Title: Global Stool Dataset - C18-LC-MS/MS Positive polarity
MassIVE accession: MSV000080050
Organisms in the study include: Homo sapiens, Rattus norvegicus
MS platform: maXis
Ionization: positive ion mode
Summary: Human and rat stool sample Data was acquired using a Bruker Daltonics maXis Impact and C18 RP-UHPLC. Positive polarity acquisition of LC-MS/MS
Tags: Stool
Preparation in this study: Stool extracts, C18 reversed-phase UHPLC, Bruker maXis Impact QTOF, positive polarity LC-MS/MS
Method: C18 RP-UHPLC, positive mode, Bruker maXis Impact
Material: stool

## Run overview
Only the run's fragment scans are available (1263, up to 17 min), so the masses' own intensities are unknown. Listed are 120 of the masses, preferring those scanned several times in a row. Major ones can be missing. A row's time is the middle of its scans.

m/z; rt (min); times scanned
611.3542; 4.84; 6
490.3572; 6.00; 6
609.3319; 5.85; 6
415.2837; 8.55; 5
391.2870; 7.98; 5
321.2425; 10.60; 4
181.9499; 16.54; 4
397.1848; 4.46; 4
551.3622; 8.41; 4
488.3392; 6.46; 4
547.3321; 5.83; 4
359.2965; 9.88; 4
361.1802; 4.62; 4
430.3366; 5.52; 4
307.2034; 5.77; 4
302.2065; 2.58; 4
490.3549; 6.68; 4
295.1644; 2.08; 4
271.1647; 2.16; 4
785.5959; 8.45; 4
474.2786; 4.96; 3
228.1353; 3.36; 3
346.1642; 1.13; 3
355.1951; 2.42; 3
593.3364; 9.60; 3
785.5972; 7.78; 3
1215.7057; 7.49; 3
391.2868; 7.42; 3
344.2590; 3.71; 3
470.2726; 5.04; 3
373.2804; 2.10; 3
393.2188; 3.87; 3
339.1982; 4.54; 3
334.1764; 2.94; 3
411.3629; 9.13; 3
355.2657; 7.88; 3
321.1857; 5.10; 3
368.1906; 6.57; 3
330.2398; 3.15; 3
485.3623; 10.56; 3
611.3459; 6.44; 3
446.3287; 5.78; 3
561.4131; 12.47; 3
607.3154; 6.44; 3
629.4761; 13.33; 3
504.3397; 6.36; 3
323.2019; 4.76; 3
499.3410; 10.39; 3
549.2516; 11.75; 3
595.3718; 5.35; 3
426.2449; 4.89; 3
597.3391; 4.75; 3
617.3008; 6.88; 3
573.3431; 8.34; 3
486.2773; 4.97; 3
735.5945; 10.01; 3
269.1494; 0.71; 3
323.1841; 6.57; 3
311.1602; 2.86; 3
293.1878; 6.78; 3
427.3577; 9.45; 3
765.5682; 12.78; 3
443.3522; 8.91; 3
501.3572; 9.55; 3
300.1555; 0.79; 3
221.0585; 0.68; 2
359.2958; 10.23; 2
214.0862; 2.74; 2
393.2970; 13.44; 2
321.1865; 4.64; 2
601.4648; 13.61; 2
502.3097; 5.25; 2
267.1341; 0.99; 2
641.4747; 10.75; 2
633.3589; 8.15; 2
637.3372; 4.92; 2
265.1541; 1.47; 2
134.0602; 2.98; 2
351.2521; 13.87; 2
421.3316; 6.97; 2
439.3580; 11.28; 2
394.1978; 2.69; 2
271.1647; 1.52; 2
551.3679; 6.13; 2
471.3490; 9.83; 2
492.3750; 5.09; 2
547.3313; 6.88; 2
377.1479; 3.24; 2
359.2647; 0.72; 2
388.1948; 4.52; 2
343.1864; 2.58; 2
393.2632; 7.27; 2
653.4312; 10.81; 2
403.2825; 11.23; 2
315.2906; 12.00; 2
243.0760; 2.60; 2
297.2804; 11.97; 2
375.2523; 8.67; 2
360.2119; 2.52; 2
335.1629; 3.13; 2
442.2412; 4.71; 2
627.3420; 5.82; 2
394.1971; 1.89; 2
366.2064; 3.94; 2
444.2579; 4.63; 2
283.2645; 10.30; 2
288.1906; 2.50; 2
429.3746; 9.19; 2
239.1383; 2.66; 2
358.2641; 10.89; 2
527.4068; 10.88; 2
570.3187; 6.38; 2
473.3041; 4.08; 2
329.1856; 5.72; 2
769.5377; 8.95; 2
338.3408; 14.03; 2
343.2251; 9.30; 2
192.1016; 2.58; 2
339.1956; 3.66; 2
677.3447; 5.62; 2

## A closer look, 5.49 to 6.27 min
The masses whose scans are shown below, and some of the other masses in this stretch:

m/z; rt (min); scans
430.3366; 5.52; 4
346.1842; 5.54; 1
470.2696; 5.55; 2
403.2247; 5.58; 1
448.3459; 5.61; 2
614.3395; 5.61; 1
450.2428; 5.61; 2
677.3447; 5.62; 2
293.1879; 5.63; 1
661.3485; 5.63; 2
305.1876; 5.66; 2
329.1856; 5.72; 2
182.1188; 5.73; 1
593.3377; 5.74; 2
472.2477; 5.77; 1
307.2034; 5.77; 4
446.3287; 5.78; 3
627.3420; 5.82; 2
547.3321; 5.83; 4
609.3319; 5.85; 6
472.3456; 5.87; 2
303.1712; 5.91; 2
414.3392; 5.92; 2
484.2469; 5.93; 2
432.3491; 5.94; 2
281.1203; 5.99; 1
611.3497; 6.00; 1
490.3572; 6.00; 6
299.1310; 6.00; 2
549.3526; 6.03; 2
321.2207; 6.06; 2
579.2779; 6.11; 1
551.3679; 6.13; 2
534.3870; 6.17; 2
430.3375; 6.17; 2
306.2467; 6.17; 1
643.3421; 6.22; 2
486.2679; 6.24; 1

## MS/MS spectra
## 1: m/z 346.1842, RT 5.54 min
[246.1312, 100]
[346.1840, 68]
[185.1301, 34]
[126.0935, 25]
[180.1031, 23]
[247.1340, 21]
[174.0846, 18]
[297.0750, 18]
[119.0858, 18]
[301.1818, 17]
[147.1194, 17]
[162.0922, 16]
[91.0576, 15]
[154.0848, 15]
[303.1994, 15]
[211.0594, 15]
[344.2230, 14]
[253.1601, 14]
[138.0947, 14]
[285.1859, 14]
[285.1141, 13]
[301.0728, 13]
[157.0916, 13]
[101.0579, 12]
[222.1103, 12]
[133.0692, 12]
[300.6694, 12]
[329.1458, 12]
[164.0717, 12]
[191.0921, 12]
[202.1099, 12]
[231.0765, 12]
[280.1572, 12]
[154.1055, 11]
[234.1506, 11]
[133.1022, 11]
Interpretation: Small ions: 133.1022 C10H13+, 119.0858 C9H11+. Formula: undetermined. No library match.

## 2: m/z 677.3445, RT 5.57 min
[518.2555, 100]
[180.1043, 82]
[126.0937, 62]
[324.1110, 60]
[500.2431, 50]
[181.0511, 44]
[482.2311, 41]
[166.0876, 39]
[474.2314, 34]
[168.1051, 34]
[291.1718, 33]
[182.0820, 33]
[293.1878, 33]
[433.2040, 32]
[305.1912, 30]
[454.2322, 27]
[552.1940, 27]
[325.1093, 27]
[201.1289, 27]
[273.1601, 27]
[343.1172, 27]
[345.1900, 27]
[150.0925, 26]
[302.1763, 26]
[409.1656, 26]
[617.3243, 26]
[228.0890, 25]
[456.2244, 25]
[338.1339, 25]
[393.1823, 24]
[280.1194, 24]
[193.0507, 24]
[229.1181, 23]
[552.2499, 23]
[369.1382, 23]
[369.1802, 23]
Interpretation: Neutral losses: C2H4O2 to 617.3243. Small ions: 166.0876 C9H12NO2+, 150.0925 C9H12NO+. Formula: undetermined. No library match.

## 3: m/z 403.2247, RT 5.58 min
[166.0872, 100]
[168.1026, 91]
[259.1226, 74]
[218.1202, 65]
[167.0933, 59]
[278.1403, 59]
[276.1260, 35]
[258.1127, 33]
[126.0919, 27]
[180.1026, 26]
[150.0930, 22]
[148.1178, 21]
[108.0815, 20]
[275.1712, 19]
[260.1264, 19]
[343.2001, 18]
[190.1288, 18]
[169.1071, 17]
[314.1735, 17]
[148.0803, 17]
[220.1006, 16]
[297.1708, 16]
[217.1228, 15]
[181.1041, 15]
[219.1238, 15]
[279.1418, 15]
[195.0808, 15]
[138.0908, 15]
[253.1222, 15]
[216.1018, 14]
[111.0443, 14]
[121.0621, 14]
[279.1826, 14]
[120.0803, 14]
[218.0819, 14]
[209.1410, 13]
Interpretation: Likely formula C22H30N2O5 ([M+H]+, ion C22H31N2O5+).
Peak formulas, by exact mass:
  343.2001 = C20H27N2O3+
  297.1708 = C16H25O5+
  279.1826 = C16H25NO3+•
  278.1403 = C15H20NO4+
  259.1226 = C15H17NO3+•
  258.1127 = C15H16NO3+
  253.1222 = C17H17O2+
  220.1006 = C15H12N2+•
  218.0819 = C12H12NO3+
  217.1228 = C14H17O2+
  216.1018 = C13H14NO2+
  209.1410 = C12H19NO2+•
  195.0808 = C14H11O+
  180.1026 = C10H14NO2+
  168.1026 = C9H14NO2+
  166.0872 = C9H12NO2+
  138.0908 = C8H12NO+
  126.0919 = C7H12NO+
  121.0621 = C3H9N2O3+
  120.0803 = C8H10N+
  111.0443 = C6H7O2+
  108.0815 = C7H10N+

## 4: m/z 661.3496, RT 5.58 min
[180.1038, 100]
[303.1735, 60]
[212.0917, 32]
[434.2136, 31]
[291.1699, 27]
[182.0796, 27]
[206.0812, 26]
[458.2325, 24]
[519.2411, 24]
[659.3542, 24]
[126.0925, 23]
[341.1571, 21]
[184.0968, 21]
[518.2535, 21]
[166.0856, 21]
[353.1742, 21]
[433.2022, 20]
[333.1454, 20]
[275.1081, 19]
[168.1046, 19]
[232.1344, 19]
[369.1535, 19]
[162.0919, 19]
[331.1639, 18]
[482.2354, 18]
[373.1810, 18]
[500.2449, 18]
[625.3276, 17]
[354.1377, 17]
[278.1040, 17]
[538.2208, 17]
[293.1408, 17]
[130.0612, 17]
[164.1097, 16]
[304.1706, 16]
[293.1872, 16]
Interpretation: Neutral losses: 2 H2O to 625.3276. Small ions: 126.0925 C7H12NO+. Formula: undetermined. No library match.

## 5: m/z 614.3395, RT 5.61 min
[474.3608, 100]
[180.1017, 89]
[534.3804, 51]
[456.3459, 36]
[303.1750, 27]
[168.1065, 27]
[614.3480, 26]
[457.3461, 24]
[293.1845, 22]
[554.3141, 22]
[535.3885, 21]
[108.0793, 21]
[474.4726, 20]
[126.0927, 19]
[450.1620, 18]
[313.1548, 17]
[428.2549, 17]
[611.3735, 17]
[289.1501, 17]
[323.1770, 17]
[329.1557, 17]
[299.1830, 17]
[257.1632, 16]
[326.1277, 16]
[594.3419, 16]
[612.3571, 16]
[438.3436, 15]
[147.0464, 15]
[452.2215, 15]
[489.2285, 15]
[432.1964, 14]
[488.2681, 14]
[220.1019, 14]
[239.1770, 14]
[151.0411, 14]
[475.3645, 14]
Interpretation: Neutral losses: C2H4O2 to 554.3141, SO3 to 534.3804. Small ions: 126.0927 C7H12NO+. Candidate ion formulas, none certain: C31H54NO7P2+, score 0.08. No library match.

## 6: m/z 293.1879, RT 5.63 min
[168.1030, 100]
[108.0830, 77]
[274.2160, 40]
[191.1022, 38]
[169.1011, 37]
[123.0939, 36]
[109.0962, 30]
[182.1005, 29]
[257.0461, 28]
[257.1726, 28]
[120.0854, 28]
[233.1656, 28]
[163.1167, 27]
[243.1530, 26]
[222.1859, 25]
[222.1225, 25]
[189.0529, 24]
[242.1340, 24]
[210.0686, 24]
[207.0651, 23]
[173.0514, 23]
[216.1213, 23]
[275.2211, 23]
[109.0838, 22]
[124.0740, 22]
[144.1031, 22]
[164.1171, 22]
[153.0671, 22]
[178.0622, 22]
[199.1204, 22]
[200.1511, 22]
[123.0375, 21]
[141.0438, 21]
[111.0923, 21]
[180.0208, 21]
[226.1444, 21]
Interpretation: Tentative composition C16H25N2O3+. Possibly formed in the source.

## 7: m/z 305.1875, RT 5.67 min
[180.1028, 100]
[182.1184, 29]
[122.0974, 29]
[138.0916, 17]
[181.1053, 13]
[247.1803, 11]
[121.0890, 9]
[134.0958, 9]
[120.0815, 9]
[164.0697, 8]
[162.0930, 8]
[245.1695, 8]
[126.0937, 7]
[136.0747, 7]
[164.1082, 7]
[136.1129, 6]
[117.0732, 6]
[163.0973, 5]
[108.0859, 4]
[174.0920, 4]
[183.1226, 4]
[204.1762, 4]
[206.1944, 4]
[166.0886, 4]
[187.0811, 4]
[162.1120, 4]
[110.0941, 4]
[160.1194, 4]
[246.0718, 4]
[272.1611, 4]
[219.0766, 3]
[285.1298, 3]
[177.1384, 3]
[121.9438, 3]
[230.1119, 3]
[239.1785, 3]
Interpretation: Candidate ion formulas, none certain: C17H25N2O3+, score 0.53. If right, neutral C17H24N2O3, [M+H]+. Under C17H25N2O3+: assigned ions: 247.1803 C15H23N2O+, 204.1762 C14H22N+, 182.1184 C10H16NO2+, 180.1028 C10H14NO2+, 174.0920 C11H12NO+, 164.1082 C10H14NO+, 138.0916 C8H12NO+, 136.1129 C9H14N+, 134.0958 C9H12N+, 122.0974 C8H12N+, 120.0815 C8H10N+. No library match.

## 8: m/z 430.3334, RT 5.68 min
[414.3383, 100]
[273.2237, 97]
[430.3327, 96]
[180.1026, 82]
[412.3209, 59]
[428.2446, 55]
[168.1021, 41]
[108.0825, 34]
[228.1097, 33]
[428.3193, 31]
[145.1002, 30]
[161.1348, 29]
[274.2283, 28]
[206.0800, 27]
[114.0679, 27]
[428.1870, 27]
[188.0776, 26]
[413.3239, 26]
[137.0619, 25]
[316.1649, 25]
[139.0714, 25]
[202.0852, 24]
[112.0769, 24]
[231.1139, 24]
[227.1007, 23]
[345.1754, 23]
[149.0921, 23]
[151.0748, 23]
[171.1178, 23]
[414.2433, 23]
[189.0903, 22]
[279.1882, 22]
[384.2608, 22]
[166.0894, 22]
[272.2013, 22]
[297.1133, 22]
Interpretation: The ion is C27H44NO3+. Possibly formed in the source.

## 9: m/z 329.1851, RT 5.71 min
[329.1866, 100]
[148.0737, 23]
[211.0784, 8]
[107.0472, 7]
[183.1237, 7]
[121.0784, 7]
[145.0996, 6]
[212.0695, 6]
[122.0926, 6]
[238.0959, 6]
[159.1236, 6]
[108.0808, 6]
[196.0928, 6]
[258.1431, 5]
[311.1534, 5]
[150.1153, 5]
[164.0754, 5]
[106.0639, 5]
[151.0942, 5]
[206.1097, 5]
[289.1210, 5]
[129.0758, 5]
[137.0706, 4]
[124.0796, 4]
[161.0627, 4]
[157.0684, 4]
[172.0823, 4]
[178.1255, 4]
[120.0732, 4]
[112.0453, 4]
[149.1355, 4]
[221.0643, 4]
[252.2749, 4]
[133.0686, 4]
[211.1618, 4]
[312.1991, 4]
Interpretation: Small ions: 159.1236 C6H15N4O+, 108.0808 C7H10N+. Formula: undetermined. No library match.

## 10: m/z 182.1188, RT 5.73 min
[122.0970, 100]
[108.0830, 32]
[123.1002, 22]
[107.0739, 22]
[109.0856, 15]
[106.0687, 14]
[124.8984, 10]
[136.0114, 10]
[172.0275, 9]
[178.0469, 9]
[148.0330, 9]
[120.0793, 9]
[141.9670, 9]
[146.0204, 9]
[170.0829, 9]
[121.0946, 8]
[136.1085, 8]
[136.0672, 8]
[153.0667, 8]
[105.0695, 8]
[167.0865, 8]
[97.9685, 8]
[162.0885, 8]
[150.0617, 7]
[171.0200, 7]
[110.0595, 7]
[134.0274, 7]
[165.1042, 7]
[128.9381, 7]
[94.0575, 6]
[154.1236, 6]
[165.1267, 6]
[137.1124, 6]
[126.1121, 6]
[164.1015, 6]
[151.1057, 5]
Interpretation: Likely formula C10H15NO2 ([M+H]+, ion C10H16NO2+).
Peak formulas, by exact mass:
  154.1236 = C9H16NO+
  122.0970 = C8H12N+
  110.0595 = C6H8NO+
  107.0739 = C7H9N+•
  105.0695 = C8H9+

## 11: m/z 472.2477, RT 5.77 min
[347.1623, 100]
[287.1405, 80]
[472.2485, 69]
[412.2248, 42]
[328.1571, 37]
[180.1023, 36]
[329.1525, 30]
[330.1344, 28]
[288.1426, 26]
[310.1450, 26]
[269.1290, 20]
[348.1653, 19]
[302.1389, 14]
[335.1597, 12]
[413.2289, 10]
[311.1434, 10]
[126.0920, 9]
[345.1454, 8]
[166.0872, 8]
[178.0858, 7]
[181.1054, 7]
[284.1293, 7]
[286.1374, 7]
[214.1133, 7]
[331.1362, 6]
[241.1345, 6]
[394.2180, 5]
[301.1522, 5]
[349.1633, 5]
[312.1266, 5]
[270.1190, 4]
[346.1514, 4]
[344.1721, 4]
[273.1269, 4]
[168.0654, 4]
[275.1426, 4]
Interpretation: Likely formula C25H33N3O6 ([M+H]+, ion C25H34N3O6+). Class: Tetrapyrroles and derivatives.
Peak formulas, by exact mass:
  472.2485 = C25H34N3O6+ (precursor)
  412.2248 = C23H30N3O4+
  347.1623 = C18H23N2O5+
  345.1454 = C18H21N2O5+
  335.1597 = C17H23N2O5+
  330.1344 = C18H20NO5+
  311.1434 = C23H19O+
  310.1450 = C19H20NO3+
  302.1389 = C17H20NO4+
  287.1405 = C16H19N2O3+
  284.1293 = C17H18NO3+
  275.1426 = C20H19O+
  269.1290 = C16H17N2O2+
  241.1345 = C15H17N2O+
  180.1023 = C10H14NO2+
  178.0858 = C10H12NO2+
  168.0654 = C8H10NO3+
  166.0872 = C9H12NO2+
  126.0920 = C7H12NO+

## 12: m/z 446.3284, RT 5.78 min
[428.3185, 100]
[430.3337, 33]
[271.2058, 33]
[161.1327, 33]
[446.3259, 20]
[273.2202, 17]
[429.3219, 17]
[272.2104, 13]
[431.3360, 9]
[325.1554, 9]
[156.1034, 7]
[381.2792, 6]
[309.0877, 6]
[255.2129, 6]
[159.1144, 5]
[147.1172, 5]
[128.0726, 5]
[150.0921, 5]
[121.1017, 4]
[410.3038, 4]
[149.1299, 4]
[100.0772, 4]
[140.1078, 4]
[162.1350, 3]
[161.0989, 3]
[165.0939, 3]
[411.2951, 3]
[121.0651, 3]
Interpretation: The ion is C27H44NO4+.
Peak formulas, by exact mass:
  446.3259 = C27H44NO4+ (precursor)
  428.3185 = C27H42NO3+
  410.3038 = C27H40NO2+
  381.2792 = C26H37O2+
  273.2202 = C19H29O+
  271.2058 = C19H27O+
  255.2129 = C19H27+
  161.1327 = C12H17+
  150.0921 = C9H12NO+
  147.1172 = C11H15+
  121.1017 = C9H13+

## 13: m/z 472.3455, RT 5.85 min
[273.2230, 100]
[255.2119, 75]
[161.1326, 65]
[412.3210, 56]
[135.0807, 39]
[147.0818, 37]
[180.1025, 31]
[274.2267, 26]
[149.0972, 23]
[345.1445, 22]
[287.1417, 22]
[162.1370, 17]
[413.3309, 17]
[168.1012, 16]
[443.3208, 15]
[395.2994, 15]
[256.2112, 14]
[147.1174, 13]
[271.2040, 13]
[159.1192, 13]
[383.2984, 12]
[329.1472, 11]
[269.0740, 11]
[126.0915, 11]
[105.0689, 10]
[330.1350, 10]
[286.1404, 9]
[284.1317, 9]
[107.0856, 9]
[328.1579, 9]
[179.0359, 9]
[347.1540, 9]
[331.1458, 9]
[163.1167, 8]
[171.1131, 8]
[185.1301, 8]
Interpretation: The ion is C29H46NO4+.
Peak formulas, by exact mass:
  413.3309 = C27H43NO2+•
  412.3210 = C27H42NO2+
  273.2230 = C19H29O+
  255.2119 = C19H27+
  180.1025 = C10H14NO2+
  168.1012 = C9H14NO2+
  161.1326 = C12H17+
  149.0972 = C10H13O+
  147.1174 = C11H15+
  147.0818 = C10H11O+
  135.0807 = C9H11O+
  126.0915 = C7H12NO+
  107.0856 = C8H11+

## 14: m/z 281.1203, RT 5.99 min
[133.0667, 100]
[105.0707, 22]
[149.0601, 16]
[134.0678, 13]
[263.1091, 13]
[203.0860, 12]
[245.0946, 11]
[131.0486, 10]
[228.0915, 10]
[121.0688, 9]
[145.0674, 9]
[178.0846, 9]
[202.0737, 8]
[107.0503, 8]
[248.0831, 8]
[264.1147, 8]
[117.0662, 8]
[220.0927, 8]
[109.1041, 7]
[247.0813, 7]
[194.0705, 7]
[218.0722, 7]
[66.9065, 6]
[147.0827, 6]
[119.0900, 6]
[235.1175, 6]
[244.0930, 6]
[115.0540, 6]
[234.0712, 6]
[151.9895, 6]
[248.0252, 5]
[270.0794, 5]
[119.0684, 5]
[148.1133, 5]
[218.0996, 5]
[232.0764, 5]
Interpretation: Tentative composition C18H17O3+. Much of the strong signal is not assigned to this ion.

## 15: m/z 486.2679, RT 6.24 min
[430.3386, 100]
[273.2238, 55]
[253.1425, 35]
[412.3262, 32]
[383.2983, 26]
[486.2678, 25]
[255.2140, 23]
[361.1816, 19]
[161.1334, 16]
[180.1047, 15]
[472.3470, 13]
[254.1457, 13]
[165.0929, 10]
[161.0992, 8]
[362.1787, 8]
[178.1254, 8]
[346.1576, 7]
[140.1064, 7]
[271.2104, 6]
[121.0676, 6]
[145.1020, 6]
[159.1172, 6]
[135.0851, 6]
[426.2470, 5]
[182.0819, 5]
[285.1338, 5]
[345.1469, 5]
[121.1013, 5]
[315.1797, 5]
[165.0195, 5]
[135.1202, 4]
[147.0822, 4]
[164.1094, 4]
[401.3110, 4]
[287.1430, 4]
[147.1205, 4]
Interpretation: Small ions: 161.1334 C12H17+, 159.1172 C12H15+, 145.1020 C11H13+. Formula: undetermined. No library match.

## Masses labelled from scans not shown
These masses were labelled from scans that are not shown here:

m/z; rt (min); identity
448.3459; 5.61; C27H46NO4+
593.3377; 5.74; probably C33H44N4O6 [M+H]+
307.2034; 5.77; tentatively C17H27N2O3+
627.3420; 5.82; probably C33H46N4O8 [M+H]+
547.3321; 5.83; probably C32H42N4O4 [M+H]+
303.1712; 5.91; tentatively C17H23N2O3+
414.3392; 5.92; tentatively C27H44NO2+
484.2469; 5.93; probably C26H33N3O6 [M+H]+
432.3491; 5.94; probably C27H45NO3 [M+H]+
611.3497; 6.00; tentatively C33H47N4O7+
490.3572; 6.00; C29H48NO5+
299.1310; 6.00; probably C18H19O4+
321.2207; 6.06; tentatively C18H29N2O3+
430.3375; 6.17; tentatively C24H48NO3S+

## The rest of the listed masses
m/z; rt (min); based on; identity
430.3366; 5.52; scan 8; probably C27H44NO3+
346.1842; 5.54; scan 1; unknown
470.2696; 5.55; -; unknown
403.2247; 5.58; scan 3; probably C22H30N2O5 [M+H]+
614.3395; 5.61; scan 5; unknown
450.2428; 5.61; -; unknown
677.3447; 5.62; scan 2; unknown
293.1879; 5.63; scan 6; tentatively C16H25N2O3+
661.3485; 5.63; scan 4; unknown
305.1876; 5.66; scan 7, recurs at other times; unknown (perhaps background, or a peak's tail)
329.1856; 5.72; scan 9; unknown
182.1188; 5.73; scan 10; probably C10H15NO2 [M+H]+
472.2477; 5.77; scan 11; probably C25H33N3O6 [M+H]+
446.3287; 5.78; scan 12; C27H44NO4+
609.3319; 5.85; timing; probably [M+H-H2O]+ of the molecule that gives 627.3420 (C33H46N4O8)
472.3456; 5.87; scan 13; C29H46NO4+
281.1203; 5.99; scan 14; tentatively C18H17O3+ (the spectrum may be mixed)
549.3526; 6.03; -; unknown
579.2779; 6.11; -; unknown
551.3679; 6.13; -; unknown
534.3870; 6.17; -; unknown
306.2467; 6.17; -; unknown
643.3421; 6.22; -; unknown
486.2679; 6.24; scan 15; unknown

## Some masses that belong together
- At 5.82 min, 2 masses probably come from one molecule, C33H46N4O8: 627.3420 [M+H]+ and 609.3319 [M+H-H2O]+.